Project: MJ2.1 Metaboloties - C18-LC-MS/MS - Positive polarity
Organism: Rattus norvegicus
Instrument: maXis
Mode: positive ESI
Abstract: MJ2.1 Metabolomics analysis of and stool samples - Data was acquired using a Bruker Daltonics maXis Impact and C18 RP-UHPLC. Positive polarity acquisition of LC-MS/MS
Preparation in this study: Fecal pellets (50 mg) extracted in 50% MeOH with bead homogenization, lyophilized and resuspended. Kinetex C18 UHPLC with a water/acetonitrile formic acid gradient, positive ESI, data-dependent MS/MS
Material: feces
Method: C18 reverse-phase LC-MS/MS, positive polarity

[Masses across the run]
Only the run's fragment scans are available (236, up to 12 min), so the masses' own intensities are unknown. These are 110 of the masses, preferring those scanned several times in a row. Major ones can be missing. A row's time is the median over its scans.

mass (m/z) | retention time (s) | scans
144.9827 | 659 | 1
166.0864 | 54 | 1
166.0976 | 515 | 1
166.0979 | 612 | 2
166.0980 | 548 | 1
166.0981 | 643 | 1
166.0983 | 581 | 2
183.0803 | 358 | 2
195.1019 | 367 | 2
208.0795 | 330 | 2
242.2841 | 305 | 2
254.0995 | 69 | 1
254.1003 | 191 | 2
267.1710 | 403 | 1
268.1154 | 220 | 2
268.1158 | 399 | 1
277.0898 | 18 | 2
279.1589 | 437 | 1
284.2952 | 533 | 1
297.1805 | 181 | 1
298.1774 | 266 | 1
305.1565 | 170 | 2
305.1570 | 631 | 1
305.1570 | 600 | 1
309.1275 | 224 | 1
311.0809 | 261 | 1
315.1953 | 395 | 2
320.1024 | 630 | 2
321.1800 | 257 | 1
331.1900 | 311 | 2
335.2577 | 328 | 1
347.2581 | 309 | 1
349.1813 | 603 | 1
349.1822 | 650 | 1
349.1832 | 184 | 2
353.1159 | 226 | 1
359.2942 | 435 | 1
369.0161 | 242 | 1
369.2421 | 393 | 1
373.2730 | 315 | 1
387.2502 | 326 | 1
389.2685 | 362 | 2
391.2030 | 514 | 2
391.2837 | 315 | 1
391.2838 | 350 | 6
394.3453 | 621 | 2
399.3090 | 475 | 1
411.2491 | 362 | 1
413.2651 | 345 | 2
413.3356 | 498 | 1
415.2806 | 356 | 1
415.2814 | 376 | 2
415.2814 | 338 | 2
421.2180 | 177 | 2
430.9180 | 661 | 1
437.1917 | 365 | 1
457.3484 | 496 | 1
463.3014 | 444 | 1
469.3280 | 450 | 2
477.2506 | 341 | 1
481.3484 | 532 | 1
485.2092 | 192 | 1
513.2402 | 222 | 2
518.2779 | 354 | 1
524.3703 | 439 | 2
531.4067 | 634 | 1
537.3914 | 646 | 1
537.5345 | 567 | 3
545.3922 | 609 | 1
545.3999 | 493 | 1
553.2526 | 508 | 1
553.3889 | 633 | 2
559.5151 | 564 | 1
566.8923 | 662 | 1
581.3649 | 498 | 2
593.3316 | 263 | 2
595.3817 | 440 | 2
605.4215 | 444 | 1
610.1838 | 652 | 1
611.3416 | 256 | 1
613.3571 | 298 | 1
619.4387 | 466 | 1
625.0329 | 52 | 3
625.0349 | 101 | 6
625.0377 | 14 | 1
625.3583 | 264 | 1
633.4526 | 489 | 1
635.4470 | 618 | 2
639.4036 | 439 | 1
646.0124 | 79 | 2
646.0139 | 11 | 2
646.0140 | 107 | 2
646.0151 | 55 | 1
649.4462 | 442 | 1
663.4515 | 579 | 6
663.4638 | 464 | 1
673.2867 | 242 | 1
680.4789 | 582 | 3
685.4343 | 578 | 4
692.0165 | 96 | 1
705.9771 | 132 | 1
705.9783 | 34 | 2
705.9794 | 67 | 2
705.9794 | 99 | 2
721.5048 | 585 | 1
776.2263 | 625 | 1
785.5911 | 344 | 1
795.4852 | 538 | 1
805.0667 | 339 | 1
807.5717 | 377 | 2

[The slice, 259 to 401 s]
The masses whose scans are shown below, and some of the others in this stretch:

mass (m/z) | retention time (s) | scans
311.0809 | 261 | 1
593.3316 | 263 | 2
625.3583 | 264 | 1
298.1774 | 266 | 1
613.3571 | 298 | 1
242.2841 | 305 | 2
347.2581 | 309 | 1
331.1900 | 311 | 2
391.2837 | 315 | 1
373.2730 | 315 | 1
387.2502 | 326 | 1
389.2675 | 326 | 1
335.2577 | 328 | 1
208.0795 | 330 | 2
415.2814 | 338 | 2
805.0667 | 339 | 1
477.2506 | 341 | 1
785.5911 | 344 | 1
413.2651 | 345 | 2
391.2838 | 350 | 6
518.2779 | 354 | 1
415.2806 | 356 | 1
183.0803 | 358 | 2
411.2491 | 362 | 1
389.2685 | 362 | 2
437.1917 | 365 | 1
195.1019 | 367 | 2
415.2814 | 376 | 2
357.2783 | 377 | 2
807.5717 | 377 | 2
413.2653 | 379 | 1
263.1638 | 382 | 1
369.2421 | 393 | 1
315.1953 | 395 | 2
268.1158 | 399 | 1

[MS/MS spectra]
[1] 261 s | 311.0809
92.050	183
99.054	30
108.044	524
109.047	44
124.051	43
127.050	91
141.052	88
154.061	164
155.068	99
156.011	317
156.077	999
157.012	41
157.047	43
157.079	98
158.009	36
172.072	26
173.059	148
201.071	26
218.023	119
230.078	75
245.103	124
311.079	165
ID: Likely Sulfadimethoxine, COc1cc(NS(=O)(=O)c2ccc(N)cc2)nc(OC)n1 (C12H14N4O4S, [M+H]+). Confidence 0.77.
Peaks:
92.050 C6H6N+
108.044 C6H6NO+
124.051 C5H6N3O+
127.050 C5H7N2O2+
154.061 C6H8N3O2+
156.011 C6H6NO2S+
156.077 C6H10N3O2+
218.023 C6H8N3O4S+
245.103 C12H13N4O2+
311.079 precursor
Candidates for C12H14N4O4S [M+H]+, with the chance of each:
Sulfadimethoxine, COc1cc(NS(=O)(=O)c2ccc(N)cc2)nc(OC)n1, p=0.77
sulphamoprine, COc1cc(OC)nc(NS(=O)(=O)c2ccc(N)cc2)n1, p=0.09
Sulfadoxine, COc1ncnc(NS(=O)(=O)c2ccc(N)cc2)c1OC, p=0.05
other, p=0.09

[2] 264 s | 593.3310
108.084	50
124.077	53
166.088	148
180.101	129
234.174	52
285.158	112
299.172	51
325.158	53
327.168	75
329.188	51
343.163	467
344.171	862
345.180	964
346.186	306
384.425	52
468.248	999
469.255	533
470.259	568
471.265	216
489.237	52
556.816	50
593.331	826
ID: Likely formula C33H44N4O6 ([M+H]+, ion C33H45N4O6+). Confidence 0.82.
Peaks:
180.101 C10H14NO2+
285.158 C14H23NO5+•
299.172 C13H23N4O4+
325.158 C24H21O+
329.188 C19H25N2O3+
344.171 C19H24N2O4+•
345.180 C19H25N2O4+
468.248 C26H34N3O5+
470.259 C30H34N2O3+•
489.237 C29H33N2O5+
593.331 precursor
Candidates for C33H44N4O6 [M+H]+, with the chance of each:
CCC1=C(C)C(=O)NC1CC1=NC(=Cc2[nH]c(CC3NC(=O)C(CC)C3C)c(C)c2CCC(=O)O)C(CCC(=O)O)=C1C (in silico), p=0.12
CCC=C(C)C(Cc1[nH]c(C=C2N=C(CC3NC(=O)C(C)=C3CC)C(C)=C2CCC(=O)O)c(CCC(=O)O)c1C)NC=O, p=0.04
other, p=0.84

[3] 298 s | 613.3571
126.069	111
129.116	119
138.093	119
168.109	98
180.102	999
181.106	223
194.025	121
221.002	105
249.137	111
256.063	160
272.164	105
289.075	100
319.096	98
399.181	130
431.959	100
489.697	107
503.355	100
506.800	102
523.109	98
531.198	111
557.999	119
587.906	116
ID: Tentative composition C33H49N4O7+. A better scan would help confirm this. Confidence 0.68.
Peaks:
180.102 C10H14NO2+
249.137 C14H19NO3+•
272.164 C17H22NO2+
319.096 C20H15O4+
399.181 C23H27O6+

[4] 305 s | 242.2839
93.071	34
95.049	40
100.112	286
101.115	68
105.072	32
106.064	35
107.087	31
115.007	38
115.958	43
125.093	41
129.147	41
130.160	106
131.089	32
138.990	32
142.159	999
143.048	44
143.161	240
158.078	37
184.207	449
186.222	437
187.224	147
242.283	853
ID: Tentatively Tetrabutylammonium, CCCC[N+](CCCC)(CCCC)CCCC (C16H36N, [M]+). A better scan would help confirm this. Confidence 0.54.
Peaks:
100.112 C6H14N+
130.160 C8H20N+
142.159 C9H20N+
184.207 C12H26N+
186.222 C12H28N+
242.283 precursor
Candidates, with the chance of each:
Tetrabutylammonium, CCCC[N+](CCCC)(CCCC)CCCC as [M]+, p=0.54
Hexadecylamine, CCCCCCCCCCCCCCCCN as [M+H]+, p=0.04
other, p=0.42

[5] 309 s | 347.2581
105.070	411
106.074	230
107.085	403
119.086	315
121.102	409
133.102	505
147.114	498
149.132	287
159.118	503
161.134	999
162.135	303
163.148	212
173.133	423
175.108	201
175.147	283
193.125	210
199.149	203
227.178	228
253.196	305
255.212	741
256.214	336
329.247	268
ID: The ion is C22H35O3+.

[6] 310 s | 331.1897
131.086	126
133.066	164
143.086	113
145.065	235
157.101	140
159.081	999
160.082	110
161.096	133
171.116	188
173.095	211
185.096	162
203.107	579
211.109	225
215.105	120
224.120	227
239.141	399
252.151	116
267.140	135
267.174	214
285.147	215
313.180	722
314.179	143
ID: Likely 15-Hydroxy-7-oxodehydroabietic acid, CC(C)(O)c1ccc2c(c1)C(=O)CC1C(C)(C(=O)O)CCCC21C or a close isomer (C20H26O4, [M+H]+). Confidence 0.74.
Peaks:
131.086 C10H11+
143.086 C11H11+
145.065 C10H9O+
157.101 C12H13+
159.081 C11H11O+
161.096 C11H13O+
171.116 C13H15+
173.095 C12H13O+
185.096 C13H13O+
203.107 C13H15O2+
224.120 C16H16O+•
252.151 C18H20O+•
267.174 C19H23O+
313.180 C20H25O3+
Candidates for C20H26O4 [M+H]+, with the chance of each:
15-Hydroxy-7-oxodehydroabietic acid, CC(C)(O)c1ccc2c(c1)C(=O)CC1C(C)(C(=O)O)CCCC21C, p=0.46
CC(CO)c1ccc2c(c1)C(=O)CC1C(C)(C(=O)O)CCCC21C (in silico), p=0.03
other, p=0.51

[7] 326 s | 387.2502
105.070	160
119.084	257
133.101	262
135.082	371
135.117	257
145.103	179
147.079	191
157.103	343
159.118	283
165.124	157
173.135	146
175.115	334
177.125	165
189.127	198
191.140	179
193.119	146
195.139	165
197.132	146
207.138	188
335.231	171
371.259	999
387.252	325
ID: Tentative composition C22H36NaO4+.

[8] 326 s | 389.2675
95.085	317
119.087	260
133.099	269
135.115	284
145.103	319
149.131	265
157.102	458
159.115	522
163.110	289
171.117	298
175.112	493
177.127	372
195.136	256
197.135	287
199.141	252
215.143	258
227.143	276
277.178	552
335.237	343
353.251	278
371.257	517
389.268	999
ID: The ion is C24H37O4+.

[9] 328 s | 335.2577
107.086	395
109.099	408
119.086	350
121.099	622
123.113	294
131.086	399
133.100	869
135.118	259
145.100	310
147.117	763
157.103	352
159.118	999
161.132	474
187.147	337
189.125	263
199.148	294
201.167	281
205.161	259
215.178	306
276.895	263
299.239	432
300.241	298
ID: The ion is C21H35O3+. A better scan would help confirm this. Much of the strong signal is not assigned to this ion.

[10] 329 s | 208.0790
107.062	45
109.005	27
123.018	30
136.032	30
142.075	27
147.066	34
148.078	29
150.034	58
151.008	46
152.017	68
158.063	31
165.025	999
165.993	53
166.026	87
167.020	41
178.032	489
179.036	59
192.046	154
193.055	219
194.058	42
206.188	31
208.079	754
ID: Likely formula C11H13NOS ([M+H]+, ion C11H14NOS+). A better scan would help confirm this. Confidence 0.75.
Peaks:
152.017 C7H6NOS+
165.025 C8H7NOS+•
178.032 C9H8NOS+
193.055 C10H11NOS+•
208.079 precursor

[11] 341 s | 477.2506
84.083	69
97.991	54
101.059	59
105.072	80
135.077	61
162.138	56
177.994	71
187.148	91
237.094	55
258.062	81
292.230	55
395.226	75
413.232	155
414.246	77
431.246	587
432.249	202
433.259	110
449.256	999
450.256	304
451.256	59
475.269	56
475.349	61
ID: Losses from the precursor: CO to 449.256, CH2O2 to 431.246. No formula scored well. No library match.

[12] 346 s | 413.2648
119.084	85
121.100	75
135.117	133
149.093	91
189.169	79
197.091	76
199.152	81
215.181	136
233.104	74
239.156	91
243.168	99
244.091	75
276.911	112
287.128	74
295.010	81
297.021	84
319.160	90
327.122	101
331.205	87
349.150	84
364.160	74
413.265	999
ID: Tentative composition C24H38NaO4+. A better scan would help confirm this.

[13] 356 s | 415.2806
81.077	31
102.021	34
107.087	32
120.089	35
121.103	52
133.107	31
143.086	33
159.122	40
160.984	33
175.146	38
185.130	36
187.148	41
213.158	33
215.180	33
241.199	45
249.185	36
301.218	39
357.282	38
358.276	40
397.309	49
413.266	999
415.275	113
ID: Likely formula C24H40O4 ([M+Na]+, ion C24H40NaO4+).

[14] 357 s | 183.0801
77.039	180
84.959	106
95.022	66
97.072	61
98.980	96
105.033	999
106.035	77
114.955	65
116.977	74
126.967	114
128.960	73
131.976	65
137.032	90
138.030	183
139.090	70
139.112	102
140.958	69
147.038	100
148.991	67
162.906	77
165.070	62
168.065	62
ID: Tentatively Benzophenone, O=C(c1ccccc1)c1ccccc1 (C13H10O, [M+H]+). Confidence 0.58.
Peaks:
77.039 C6H5+
105.033 C7H5O+
165.070 C13H9+
Candidates for C13H10O [M+H]+, with the chance of each:
Benzophenone, O=C(c1ccccc1)c1ccccc1, p=0.58
Atractylodin, CC=CC#CC#CC=Cc1ccco1, p=0.03
other, p=0.39

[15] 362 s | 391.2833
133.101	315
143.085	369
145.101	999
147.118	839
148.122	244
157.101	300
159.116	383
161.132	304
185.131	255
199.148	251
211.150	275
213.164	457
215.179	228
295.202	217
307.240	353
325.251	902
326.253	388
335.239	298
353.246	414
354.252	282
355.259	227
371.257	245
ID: The ion is C24H39O4+. A better scan would help confirm this.

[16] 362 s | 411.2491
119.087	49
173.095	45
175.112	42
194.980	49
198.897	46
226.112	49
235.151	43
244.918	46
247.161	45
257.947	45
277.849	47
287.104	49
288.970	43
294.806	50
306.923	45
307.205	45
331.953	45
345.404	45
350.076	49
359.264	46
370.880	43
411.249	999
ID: The ion is C24H36NaO4+. This ion alone may not settle the call.

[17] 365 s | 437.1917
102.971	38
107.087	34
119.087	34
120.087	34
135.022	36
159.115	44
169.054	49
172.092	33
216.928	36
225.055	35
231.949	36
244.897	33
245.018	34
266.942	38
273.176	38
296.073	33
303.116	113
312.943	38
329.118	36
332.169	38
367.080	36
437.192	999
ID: Tentative composition C24H30NaO6+. This ion alone may not settle the call.

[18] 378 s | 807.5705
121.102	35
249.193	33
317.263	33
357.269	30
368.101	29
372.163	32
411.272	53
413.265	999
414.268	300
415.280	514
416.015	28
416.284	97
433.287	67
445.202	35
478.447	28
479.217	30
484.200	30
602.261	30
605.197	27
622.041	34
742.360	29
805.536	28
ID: The ion is C48H80NaO8+. A better scan would help confirm this. Confidence 0.96.
Peaks:
411.272 C21H40NaO6+
413.265 C24H38NaO4+

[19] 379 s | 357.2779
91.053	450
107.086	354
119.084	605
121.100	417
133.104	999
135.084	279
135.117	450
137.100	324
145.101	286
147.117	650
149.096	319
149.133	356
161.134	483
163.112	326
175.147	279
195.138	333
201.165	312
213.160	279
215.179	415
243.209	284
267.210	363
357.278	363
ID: The ion is C24H37O2+.

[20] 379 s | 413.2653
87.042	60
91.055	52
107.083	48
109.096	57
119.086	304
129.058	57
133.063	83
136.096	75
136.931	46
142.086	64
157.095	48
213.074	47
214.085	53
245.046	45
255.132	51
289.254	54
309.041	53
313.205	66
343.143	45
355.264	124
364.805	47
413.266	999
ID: Tentative composition C24H38NaO4+.

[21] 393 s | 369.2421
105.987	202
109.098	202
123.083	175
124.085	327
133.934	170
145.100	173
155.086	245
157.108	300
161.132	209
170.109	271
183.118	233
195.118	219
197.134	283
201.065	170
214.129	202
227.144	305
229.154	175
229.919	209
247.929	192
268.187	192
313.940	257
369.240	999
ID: Tentative composition C24H33O3+. Much of the strong signal is not assigned to this ion.

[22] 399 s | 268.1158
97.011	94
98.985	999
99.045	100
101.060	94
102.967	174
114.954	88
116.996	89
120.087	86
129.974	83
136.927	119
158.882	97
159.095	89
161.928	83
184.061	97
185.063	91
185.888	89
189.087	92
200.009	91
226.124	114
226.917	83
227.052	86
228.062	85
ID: Low-mass fragments fit 101.060 C5H9O2+, 99.045 C5H7O2+. No formula scored well. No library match.

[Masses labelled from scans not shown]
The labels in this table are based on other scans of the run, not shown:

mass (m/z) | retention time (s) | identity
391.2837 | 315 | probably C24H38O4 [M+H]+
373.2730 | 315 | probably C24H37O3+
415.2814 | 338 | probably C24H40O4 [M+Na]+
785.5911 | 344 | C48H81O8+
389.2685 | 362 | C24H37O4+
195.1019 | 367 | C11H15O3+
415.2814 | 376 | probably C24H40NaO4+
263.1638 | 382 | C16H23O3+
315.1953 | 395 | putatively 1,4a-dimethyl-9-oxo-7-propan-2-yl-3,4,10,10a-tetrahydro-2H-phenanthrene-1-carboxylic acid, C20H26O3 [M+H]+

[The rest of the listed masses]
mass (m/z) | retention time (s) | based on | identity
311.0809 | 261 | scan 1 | likely Sulfadimethoxine, C12H14N4O4S [M+H]+, often an added standard
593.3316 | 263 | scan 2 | probably C33H44N4O6 [M+H]+
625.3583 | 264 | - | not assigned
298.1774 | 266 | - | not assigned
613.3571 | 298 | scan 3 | tentatively C33H49N4O7+
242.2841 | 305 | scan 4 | tentatively Tetrabutylammonium, C16H36N [M]+, usually a lab contaminant
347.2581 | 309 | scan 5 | probably C22H35O3+
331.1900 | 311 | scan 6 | likely 15-Hydroxy-7-oxodehydroabietic acid or an isomer, C20H26O4 [M+H]+
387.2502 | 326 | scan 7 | tentatively C22H36NaO4+
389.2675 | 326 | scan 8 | probably C24H37O4+
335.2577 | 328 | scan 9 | probably C21H35O3+ (the spectrum may be mixed)
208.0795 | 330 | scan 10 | probably C11H13NOS [M+H]+
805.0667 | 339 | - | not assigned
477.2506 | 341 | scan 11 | not assigned
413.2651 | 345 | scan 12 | tentatively C24H38NaO4+
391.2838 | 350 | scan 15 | probably C24H39O4+
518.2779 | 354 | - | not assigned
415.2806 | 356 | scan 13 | probably C24H40O4 [M+Na]+
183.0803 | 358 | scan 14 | tentatively Benzophenone, C13H10O [M+H]+, usually a lab contaminant
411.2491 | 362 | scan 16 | probably C24H36NaO4+
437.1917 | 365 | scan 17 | tentatively C24H30NaO6+
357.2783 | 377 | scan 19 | probably C24H37O2+
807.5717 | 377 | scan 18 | probably C48H80NaO8+
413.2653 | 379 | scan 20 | tentatively C24H38NaO4+
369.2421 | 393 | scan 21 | tentatively C24H33O3+ (the spectrum may be mixed)
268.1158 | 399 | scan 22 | not assigned